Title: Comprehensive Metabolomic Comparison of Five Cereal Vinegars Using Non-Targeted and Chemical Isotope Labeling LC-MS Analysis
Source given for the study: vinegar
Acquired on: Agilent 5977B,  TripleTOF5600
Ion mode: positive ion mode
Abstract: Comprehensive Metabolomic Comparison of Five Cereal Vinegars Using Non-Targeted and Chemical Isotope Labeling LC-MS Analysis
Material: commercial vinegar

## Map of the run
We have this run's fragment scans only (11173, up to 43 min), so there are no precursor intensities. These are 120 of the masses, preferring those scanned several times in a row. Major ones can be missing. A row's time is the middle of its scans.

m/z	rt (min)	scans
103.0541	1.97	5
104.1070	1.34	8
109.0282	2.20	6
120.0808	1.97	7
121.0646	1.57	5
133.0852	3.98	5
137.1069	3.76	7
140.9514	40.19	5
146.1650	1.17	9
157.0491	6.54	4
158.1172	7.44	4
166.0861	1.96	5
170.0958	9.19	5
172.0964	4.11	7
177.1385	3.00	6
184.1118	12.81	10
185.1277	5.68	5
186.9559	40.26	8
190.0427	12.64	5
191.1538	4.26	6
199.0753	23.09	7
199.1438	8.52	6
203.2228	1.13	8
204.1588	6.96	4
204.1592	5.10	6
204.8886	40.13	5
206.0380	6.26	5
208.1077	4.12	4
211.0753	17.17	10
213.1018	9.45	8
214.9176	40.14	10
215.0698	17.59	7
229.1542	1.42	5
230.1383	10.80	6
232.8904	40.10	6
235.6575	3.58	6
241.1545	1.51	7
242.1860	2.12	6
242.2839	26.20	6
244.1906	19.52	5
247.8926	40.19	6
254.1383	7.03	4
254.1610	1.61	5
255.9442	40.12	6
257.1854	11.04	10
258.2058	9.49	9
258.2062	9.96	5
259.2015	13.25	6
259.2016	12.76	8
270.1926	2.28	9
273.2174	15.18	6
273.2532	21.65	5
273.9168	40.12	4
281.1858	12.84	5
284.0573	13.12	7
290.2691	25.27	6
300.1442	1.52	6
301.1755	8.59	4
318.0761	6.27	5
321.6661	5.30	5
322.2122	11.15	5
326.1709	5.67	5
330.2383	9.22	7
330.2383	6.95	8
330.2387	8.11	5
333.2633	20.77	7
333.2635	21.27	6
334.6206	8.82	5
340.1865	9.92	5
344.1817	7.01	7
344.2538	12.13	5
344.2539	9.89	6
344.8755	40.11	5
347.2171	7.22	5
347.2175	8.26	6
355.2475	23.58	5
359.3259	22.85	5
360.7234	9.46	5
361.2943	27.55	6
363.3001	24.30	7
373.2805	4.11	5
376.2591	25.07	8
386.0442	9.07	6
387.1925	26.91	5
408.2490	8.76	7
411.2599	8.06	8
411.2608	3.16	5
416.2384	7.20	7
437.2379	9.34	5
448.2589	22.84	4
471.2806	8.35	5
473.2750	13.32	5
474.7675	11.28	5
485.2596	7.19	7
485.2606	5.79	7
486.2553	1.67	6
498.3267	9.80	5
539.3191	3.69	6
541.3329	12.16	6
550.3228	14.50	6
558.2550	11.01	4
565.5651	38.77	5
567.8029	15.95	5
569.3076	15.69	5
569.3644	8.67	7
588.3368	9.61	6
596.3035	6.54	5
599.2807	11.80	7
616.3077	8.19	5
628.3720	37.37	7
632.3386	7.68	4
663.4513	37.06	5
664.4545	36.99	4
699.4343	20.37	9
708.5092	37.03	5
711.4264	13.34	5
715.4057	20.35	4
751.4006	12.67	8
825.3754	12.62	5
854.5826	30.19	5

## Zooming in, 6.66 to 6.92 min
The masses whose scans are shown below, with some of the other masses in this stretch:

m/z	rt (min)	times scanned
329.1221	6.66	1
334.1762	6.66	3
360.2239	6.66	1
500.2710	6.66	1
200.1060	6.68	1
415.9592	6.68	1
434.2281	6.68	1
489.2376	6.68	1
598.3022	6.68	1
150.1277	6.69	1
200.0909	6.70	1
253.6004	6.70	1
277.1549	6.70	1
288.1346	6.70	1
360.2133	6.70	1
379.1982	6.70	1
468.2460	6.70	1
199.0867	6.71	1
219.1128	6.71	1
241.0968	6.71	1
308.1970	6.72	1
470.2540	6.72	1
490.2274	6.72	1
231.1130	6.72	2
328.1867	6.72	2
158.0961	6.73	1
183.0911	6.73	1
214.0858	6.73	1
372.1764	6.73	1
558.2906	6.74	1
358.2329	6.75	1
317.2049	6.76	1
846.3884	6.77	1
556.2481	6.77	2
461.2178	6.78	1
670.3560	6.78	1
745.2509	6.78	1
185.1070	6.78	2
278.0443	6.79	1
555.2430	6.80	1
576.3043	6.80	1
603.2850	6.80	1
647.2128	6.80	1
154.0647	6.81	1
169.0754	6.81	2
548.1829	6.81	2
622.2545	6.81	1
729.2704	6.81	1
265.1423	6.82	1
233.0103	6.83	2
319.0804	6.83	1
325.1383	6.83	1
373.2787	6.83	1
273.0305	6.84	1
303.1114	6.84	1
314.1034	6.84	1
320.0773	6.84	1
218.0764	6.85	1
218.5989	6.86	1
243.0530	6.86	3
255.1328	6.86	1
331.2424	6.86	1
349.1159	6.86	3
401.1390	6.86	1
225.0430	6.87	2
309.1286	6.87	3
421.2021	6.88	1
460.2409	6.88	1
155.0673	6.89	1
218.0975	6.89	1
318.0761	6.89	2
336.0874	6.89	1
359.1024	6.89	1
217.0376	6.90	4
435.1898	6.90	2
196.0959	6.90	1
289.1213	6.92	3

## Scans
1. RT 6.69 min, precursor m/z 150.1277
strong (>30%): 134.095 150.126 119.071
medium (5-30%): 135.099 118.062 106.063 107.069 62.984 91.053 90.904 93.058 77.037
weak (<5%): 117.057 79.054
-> Composition C10H16N+; not identified further.

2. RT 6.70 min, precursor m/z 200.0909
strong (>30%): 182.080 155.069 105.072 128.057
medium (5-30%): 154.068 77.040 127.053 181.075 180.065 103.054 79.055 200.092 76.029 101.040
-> Ion formula probably C9H14NO4+. The call may need more than this one scan. Estimated probability 0.56.
Annotated peaks: 200.092: C9H14NO4+ precursor | 182.080: C9H12NO3+ loss of H2O | 155.069: C8H11O3+ loss of CH3NO | 103.054: C8H7+ | 79.055: C6H7+ loss of C3H7NO4 | 77.040: C6H5+ loss of C3H9NO4

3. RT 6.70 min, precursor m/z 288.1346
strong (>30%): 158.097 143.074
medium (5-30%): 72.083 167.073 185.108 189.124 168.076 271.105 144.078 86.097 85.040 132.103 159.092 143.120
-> Composition C15H18N3O3+; not identified further. Estimated probability 0.99. Likely class: Carboxylic acids and derivatives.
Annotated peaks: 185.108: C12H13N2+ loss of C3H5NO3 | 168.076: C7H10N3O2+ loss of C8H8O | 167.073: C12H9N+• | 159.092: C10H11N2+ loss of C5H7NO3 | 158.097: C11H12N+ loss of C4H6N2O3 | 143.074: C10H9N+• | 86.097: C5H12N+ | 85.040: C3H5N2O+

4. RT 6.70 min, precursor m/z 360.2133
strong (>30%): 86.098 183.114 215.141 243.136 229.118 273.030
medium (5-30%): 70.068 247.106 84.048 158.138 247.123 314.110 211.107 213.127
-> Composition C16H30N3O6+; not identified further. Estimated probability 1.00.
Annotated peaks: 243.136: C11H19N2O4+ loss of C5H11NO2 | 229.118: C10H17N2O4+ loss of C6H13NO2 | 215.141: C10H19N2O3+ loss of C6H11NO3 | 213.127: C15H17O+ | 211.107: C10H15N2O3+ loss of C6H15NO3 | 183.114: C9H15N2O2+ loss of C7H15NO4

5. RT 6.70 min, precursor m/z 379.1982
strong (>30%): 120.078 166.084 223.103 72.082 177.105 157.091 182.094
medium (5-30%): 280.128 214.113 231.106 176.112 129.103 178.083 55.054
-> Likely formula C18H26N4O5 ([M+H]+, ion C18H27N4O5+). Estimated probability 0.95. Likely class: Polypeptides.
Annotated peaks: 280.128: C13H18N3O4+ loss of C5H9NO | 231.106: C17H13N+• | 223.103: C6H15N4O5+ loss of C12H12 | 178.083: C5H12N3O4+ | 129.103: C6H13N2O+ | 55.054: C4H7+
Candidates for C18H26N4O5 [M+H]+, with the chance of each: CC(C)C(N)C(=O)NCC(=O)NCC(=O)NC(Cc1ccccc1)C(=O)O (in silico): 0.19 | something else: 0.81

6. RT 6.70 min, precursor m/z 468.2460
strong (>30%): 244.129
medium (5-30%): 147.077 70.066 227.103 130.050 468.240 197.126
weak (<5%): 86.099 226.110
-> Composition C21H34N5O7+; not identified further. Estimated probability 1.00. Likely class: Polypeptides.
Annotated peaks: 244.129: C10H18N3O4+ | 227.103: C10H15N2O4+ | 197.126: C5H17N4O4+ | 147.077: C5H11N2O3+ | 130.050: C5H8NO3+ | 70.066: C4H8N+

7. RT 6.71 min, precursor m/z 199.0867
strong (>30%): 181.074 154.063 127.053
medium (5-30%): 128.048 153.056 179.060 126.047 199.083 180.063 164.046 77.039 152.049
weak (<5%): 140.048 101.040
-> Ion formula probably C12H11N2O+. The call may need more than this one scan.

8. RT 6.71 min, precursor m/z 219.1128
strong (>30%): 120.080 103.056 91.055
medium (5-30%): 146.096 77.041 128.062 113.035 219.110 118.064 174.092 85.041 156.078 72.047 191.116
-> Likely formula C12H14N2O2 ([M+H]+, ion C12H15N2O2+). Estimated probability 0.95. Likely class: Carboxylic acids and derivatives.
Annotated peaks: 174.092: C11H12NO+ loss of CH3NO | 146.096: C10H12N+ loss of C2H3NO2 | 128.062: C10H8+• | 120.080: C8H10N+ loss of C4H5NO2 | 113.035: C4H5N2O2+ loss of C8H10 | 91.055: C7H7+ loss of C5H8N2O2 | 85.041: C3H5N2O+ loss of C9H10O
Candidates for C12H14N2O2 [M+H]+, with the chance of each: Cyclo(L-Phe-Ala), CC1NC(=O)C(Cc2ccccc2)NC1=O: 0.45 | something else: 0.55

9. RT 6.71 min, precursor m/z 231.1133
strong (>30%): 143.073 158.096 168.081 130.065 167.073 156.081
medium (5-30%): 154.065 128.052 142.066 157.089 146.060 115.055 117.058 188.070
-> Tetrahydroharman-3-carboxylic acid, C13H14N2O2, [M+H]+, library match (level 2). SMILES CC1NC(C(=O)O)Cc2c1[nH]c1ccccc21. Belongs to Harmala alkaloids.
Annotated peaks: 168.081: C12H10N+ loss of CH5NO2 | 167.073: C12H9N+• | 158.096: C11H12N+ loss of C2H3NO2 | 157.089: C11H11N+• | 156.081: C11H10N+ loss of C2H5NO2 | 154.065: C11H8N+ loss of C2H7NO2 | 146.060: C9H8NO+ loss of C4H7NO | 143.073: C10H9N+• | 142.066: C10H8N+ loss of C3H7NO2 | 130.065: C9H8N+ indolylmethyl (quinolinium) | 117.058: C8H7N+• | 115.055: C9H7+ loss of C4H8N2O2

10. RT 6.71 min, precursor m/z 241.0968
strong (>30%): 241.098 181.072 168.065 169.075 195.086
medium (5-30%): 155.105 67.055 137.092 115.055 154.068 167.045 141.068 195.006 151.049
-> Likely formula C14H12N2O2 ([M+H]+, ion C14H13N2O2+).

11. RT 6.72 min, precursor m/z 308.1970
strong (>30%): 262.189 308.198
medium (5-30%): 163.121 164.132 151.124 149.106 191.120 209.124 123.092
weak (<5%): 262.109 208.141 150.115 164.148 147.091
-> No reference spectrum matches. No formula scored well. Fragments with one fitting formula: 151.124 C9H15N2+, 123.092 C7H11N2+.

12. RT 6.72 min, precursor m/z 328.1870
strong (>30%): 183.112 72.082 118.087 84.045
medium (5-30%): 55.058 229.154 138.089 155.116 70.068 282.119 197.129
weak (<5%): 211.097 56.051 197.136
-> Likely formula C15H25N3O5 ([M+H]+, ion C15H26N3O5+). Estimated probability 0.89.
Annotated peaks: 229.154: C11H21N2O3+ loss of C4H5NO2 | 197.129: C10H17N2O2+ loss of C5H9NO3 | 183.112: C9H15N2O2+ loss of C6H11NO3 | 118.087: C5H12NO2+ | 84.045: C4H6NO+
Candidates, with the chance of each: CC(C)C(NC(=O)C(NC(=O)C1CCC(=O)N1)C(C)C)C(=O)O as [M+H]+ (in silico): 0.19 | Glu-Val-Val, CC(C)C(NC(=O)C(NC(=O)C(N)CCC(=O)O)C(C)C)C(=O)O as [M+H-H2O]+: 0.11 | something else: 0.70

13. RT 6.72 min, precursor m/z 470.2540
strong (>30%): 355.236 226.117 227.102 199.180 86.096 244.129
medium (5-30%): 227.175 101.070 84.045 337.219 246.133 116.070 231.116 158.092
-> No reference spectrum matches. No formula scored well. Fragments with one fitting formula: 116.070 C5H10NO2+, 86.096 C5H12N+, 84.045 C4H6NO+. Possible markers: 86.096 (leucine or isoleucine immonium), 84.045 (glutamate or glutamine fragment).

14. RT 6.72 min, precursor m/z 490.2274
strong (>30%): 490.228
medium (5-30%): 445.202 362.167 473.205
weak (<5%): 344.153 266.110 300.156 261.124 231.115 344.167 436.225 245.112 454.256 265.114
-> Likely formula C21H33N5O7 ([M+Na]+, ion C21H33N5NaO7+). Estimated probability 0.93. Likely class: Polypeptides. Another ion of the same compound would help confirm this.
Annotated peaks: 490.228: C21H33N5NaO7+ precursor | 344.153: C11H23N5NaO6+ loss of C10H10O

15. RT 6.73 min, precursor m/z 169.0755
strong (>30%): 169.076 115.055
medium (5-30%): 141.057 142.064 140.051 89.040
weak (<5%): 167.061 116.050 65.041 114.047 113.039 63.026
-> Likely 5-Carboline, c1ccc2c(c1)[nH]c1ccncc12 or a close isomer (C11H8N2, [M+H]+). Estimated probability 0.74. Likely class: Indoles and derivatives.
Annotated peaks: 169.076: C11H9N2+ precursor | 141.057: C10H7N+• | 140.051: C10H6N+ loss of CH3N | 116.050: C8H6N+ loss of C3H3N | 115.055: C9H7+ loss of C2H2N2

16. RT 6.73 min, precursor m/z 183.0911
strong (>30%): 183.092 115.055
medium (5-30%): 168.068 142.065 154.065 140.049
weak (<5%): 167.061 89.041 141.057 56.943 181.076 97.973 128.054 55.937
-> Likely formula C12H10N2 ([M+H]+, ion C12H11N2+). Estimated probability 0.98.
Annotated peaks: 183.092: C12H11N2+ precursor | 168.068: C11H8N2+• | 167.061: C11H7N2+ loss of CH4 | 154.065: C11H8N+ loss of CH3N | 142.065: C10H8N+ loss of C2H3N | 141.057: C10H7N+• | 140.049: C10H6N+ loss of C2H5N | 115.055: C9H7+ loss of C3H4N2

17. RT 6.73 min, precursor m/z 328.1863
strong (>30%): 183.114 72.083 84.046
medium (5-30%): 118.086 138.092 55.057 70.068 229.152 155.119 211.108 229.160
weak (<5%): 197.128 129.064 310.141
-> Composition C15H26N3O5+; not identified further. Another ion of the same compound would help confirm this. Estimated probability 0.91.
Annotated peaks: 211.108: C10H15N2O3+ loss of C5H11NO2 | 197.128: C10H17N2O2+ loss of C5H9NO3 | 183.114: C9H15N2O2+ loss of C6H11NO3 | 155.119: C8H15N2O+ loss of C7H11NO4 | 138.092: C8H12NO+ loss of C7H14N2O4 | 118.086: C5H12NO2+

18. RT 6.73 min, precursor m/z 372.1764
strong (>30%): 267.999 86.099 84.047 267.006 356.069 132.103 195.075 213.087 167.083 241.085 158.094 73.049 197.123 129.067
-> Composition C16H26N3O7+; not identified further. Some main peaks are unassigned, so the spectrum may be mixed.

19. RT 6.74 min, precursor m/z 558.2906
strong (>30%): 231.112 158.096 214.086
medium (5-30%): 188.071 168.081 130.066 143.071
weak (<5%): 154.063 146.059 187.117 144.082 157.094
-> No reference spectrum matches. No formula scored well. Fragments with one fitting formula: 158.096 C11H12N+, 130.066 C9H8N+.

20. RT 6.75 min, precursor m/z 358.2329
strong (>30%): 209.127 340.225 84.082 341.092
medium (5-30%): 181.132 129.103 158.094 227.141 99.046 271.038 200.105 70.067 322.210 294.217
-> Likely formula C17H31N3O5 ([M+H]+, ion C17H32N3O5+). Estimated probability 0.92.
Annotated peaks: 340.225: C17H30N3O4+ loss of H2O | 294.217: C16H28N3O2+ loss of CH2O2 + H2O | 227.141: C14H17N3+• | 209.127: C11H17N2O2+ loss of C6H15NO3 | 129.103: C6H13N2O+ | 84.082: C5H10N+

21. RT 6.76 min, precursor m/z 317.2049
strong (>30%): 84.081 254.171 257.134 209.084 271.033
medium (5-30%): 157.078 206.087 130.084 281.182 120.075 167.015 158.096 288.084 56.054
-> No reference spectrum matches. No formula scored well. Fragments with one fitting formula: 84.081 C5H10N+. Possible markers: 84.081 (lysine or pipecolate immonium).

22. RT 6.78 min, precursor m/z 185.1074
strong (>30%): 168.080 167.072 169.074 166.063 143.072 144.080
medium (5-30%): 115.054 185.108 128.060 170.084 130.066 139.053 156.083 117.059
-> Composition C12H13N2+; not identified further. Estimated probability 1.00.
Annotated peaks: 185.108: C12H13N2+ precursor | 168.080: C12H10N+ loss of NH3 | 167.072: C12H9N+• | 144.080: C10H10N+ loss of C2H3N | 143.072: C10H9N+• | 130.066: C9H8N+ loss of C3H5N | 115.054: C9H7+ loss of C3H6N2

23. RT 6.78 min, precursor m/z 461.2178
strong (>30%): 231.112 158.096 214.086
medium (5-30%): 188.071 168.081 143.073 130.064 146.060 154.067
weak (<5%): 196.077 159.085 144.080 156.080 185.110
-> Appears at about the same time as scan 9, and together they fit one molecule, C13H14N2O2, as [M+H]+ there and [2M+H]+ here. That would make the ion C26H29N4O4+.
Annotated peaks: 231.112: C13H15N2O2+ | 214.086: C13H12NO2+ | 188.071: C11H10NO2+ | 168.081: C12H10N+ | 158.096: C11H12N+ | 146.060: C9H8NO+ | 143.073: C10H9N+• | 130.064: C9H8N+

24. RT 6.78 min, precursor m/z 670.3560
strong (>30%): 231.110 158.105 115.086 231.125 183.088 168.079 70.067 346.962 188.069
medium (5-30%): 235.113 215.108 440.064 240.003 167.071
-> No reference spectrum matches. No formula scored well. Fragments with one fitting formula: 115.086 C5H11N2O+.

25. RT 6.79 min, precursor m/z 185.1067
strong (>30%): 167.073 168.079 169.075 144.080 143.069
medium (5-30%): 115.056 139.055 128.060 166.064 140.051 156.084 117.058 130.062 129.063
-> Ion formula probably C12H13N2+. The call may need more than this one scan.

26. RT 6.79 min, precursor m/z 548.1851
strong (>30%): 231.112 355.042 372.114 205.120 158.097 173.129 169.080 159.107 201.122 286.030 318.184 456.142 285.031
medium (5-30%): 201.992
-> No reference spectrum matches. No formula scored well. Fragments with one fitting formula: 158.097 C11H12N+.

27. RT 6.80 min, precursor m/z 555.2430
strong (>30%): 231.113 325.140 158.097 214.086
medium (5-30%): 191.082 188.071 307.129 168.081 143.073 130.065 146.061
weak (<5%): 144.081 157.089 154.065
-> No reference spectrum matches. No formula scored well. Fragments with one fitting formula: 158.097 C11H12N+, 130.065 C9H8N+.

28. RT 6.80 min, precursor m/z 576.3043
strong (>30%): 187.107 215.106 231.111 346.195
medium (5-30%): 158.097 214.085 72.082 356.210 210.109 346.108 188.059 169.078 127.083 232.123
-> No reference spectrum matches. No formula scored well. Fragments with one fitting formula: 158.097 C11H12N+, 72.082 C4H10N+.

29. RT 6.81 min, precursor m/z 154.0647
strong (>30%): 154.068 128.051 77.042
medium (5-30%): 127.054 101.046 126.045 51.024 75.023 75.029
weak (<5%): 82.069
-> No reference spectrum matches. No formula scored well. Losses from the precursor: HCN to 127.054. Fragments with one fitting formula: 51.024 C4H3+.

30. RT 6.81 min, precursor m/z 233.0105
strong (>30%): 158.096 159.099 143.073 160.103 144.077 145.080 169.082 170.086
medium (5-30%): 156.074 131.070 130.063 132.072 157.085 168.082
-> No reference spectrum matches. No formula scored well.

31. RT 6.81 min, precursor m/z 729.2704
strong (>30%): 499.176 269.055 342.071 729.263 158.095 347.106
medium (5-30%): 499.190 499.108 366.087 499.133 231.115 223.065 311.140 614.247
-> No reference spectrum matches. Formula candidates: C36H42N4NaO11+ 0.11.

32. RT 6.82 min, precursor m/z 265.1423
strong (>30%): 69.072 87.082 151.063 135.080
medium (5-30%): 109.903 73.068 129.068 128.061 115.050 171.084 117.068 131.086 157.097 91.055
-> Likely formula C15H20O4 ([M+H]+, ion C15H21O4+). Some main peaks are unassigned, so the spectrum may be mixed.

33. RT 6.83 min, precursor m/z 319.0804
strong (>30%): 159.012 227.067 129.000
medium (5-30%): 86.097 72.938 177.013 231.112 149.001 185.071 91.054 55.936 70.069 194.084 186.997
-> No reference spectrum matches. No formula scored well. Fragments with one fitting formula: 91.054 C7H7+, 86.097 C5H12N+. Possible markers: 91.054 (benzyl or tropylium), 86.097 (leucine or isoleucine immonium).

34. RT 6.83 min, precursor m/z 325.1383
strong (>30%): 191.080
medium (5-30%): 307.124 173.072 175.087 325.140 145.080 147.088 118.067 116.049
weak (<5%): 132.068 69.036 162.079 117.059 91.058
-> Likely Quinoxalinedione + 2Methyl +, Cc1cc2[nH]c(=O)c(=O)n(CC(O)C(O)C(O)CO)c2cc1C (C15H20N2O6, [M+H]+). Estimated probability 0.76. Likely class: Diazanaphthalenes.
Annotated peaks: 325.140: C15H21N2O6+ precursor | 191.080: C10H11N2O2+ loss of C5H10O4 | 175.087: C10H11N2O+ loss of C5H10O5 | 173.072: C10H9N2O+ loss of C5H12O5 | 116.049: C8H6N+
Candidates for C15H20N2O6 [M+H]+, with the chance of each: Quinoxalinedione + 2Methyl +, Cc1cc2[nH]c(=O)c(=O)n(CC(O)C(O)C(O)CO)c2cc1C: 0.76 | Cc1cc2[nH]c(=O)c(=O)[nH]c2c(CC(O)C(O)C(O)CO)c1C: 0.05 | something else: 0.19

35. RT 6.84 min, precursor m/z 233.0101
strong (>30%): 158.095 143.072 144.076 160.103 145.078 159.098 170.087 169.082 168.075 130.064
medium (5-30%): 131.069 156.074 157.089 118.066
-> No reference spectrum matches. No formula scored well.

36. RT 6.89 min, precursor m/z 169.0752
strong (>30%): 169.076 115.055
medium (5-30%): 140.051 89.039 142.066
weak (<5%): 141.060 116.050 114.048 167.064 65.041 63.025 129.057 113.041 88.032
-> Likely 5-Carboline, c1ccc2c(c1)[nH]c1ccncc12 or a close isomer (C11H8N2, [M+H]+). Estimated probability 0.73. Likely class: Indoles and derivatives.
Annotated peaks: 169.076: C11H9N2+ precursor | 142.066: C10H8N+ loss of HCN | 140.051: C10H6N+ loss of CH3N | 116.050: C8H6N+ loss of C3H3N | 115.055: C9H7+ loss of C2H2N2 | 89.039: C7H5+ loss of C4H4N2

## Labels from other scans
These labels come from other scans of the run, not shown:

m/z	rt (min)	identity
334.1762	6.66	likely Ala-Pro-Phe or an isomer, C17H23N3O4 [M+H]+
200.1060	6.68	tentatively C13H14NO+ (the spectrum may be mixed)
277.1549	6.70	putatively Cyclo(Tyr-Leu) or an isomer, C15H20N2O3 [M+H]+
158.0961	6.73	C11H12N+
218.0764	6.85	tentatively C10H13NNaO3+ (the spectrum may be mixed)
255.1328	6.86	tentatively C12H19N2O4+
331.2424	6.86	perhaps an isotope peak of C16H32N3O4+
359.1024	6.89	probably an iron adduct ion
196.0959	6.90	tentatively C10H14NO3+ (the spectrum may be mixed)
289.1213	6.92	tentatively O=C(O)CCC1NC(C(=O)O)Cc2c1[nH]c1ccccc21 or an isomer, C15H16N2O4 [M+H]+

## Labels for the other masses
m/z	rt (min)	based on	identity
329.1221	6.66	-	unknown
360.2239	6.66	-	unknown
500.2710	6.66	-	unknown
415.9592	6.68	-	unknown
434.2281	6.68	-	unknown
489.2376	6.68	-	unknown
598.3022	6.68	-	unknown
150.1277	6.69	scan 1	probably C10H16N+
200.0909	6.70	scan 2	tentatively C9H14NO4+
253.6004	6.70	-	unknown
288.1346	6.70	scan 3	C15H18N3O3+
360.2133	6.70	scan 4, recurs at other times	C16H30N3O6+ (perhaps background, or a peak's tail)
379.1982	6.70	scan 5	probably C18H26N4O5 [M+H]+
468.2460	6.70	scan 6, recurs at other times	C21H34N5O7+ (perhaps background, or a peak's tail)
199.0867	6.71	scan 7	tentatively C12H11N2O+
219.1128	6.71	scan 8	probably C12H14N2O2 [M+H]+
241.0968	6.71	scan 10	probably C14H12N2O2 [M+H]+
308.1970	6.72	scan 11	unknown
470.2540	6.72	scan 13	unknown
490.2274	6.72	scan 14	probably C21H33N5O7 [M+Na]+
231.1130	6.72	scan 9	putatively Tetrahydroharman-3-carboxylic acid, C13H14N2O2 [M+H]+
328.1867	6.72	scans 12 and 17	probably C15H25N3O5 [M+H]+
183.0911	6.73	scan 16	probably C12H10N2 [M+H]+
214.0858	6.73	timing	probably [M+H-NH3]+ of the molecule that gives 231.1130 (putatively Tetrahydroharman-3-carboxylic acid)
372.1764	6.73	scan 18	probably C16H26N3O7+ (the spectrum may be mixed)
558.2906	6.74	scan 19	unknown
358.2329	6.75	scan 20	probably C17H31N3O5 [M+H]+
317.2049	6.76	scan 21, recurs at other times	unknown (perhaps background, or a peak's tail)
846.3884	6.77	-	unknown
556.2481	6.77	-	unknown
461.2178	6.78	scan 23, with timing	probably [2M+H]+ of the molecule that gives 231.1130 (putatively Tetrahydroharman-3-carboxylic acid)
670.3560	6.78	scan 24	unknown
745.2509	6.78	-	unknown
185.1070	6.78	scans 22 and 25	C12H13N2+
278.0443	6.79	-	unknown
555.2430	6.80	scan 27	unknown
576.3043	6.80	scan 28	unknown
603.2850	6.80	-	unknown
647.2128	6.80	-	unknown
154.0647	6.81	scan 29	unknown
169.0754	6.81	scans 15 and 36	likely 5-Carboline or an isomer, C11H8N2 [M+H]+
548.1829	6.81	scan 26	unknown
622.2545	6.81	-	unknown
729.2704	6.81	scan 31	unknown
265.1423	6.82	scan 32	probably C15H20O4 [M+H]+ (the spectrum may be mixed)
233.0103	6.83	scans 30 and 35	unknown
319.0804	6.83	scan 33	unknown
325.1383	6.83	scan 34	likely Quinoxalinedione + 2Methyl +, C15H20N2O6 [M+H]+
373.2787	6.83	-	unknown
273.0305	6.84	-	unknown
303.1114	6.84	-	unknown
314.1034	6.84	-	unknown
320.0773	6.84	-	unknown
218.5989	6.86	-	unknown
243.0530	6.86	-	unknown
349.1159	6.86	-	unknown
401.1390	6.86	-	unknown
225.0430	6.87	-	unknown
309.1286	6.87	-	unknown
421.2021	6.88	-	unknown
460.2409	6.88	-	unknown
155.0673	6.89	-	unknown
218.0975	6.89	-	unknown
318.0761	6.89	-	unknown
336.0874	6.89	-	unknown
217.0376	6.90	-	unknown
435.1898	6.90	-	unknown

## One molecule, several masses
- At 6.72 min, 3 masses probably come from one molecule, putatively Tetrahydroharman-3-carboxylic acid (C13H14N2O2): 231.1130 [M+H]+, 461.2178 [2M+H]+ and 214.0858 [M+H-NH3]+.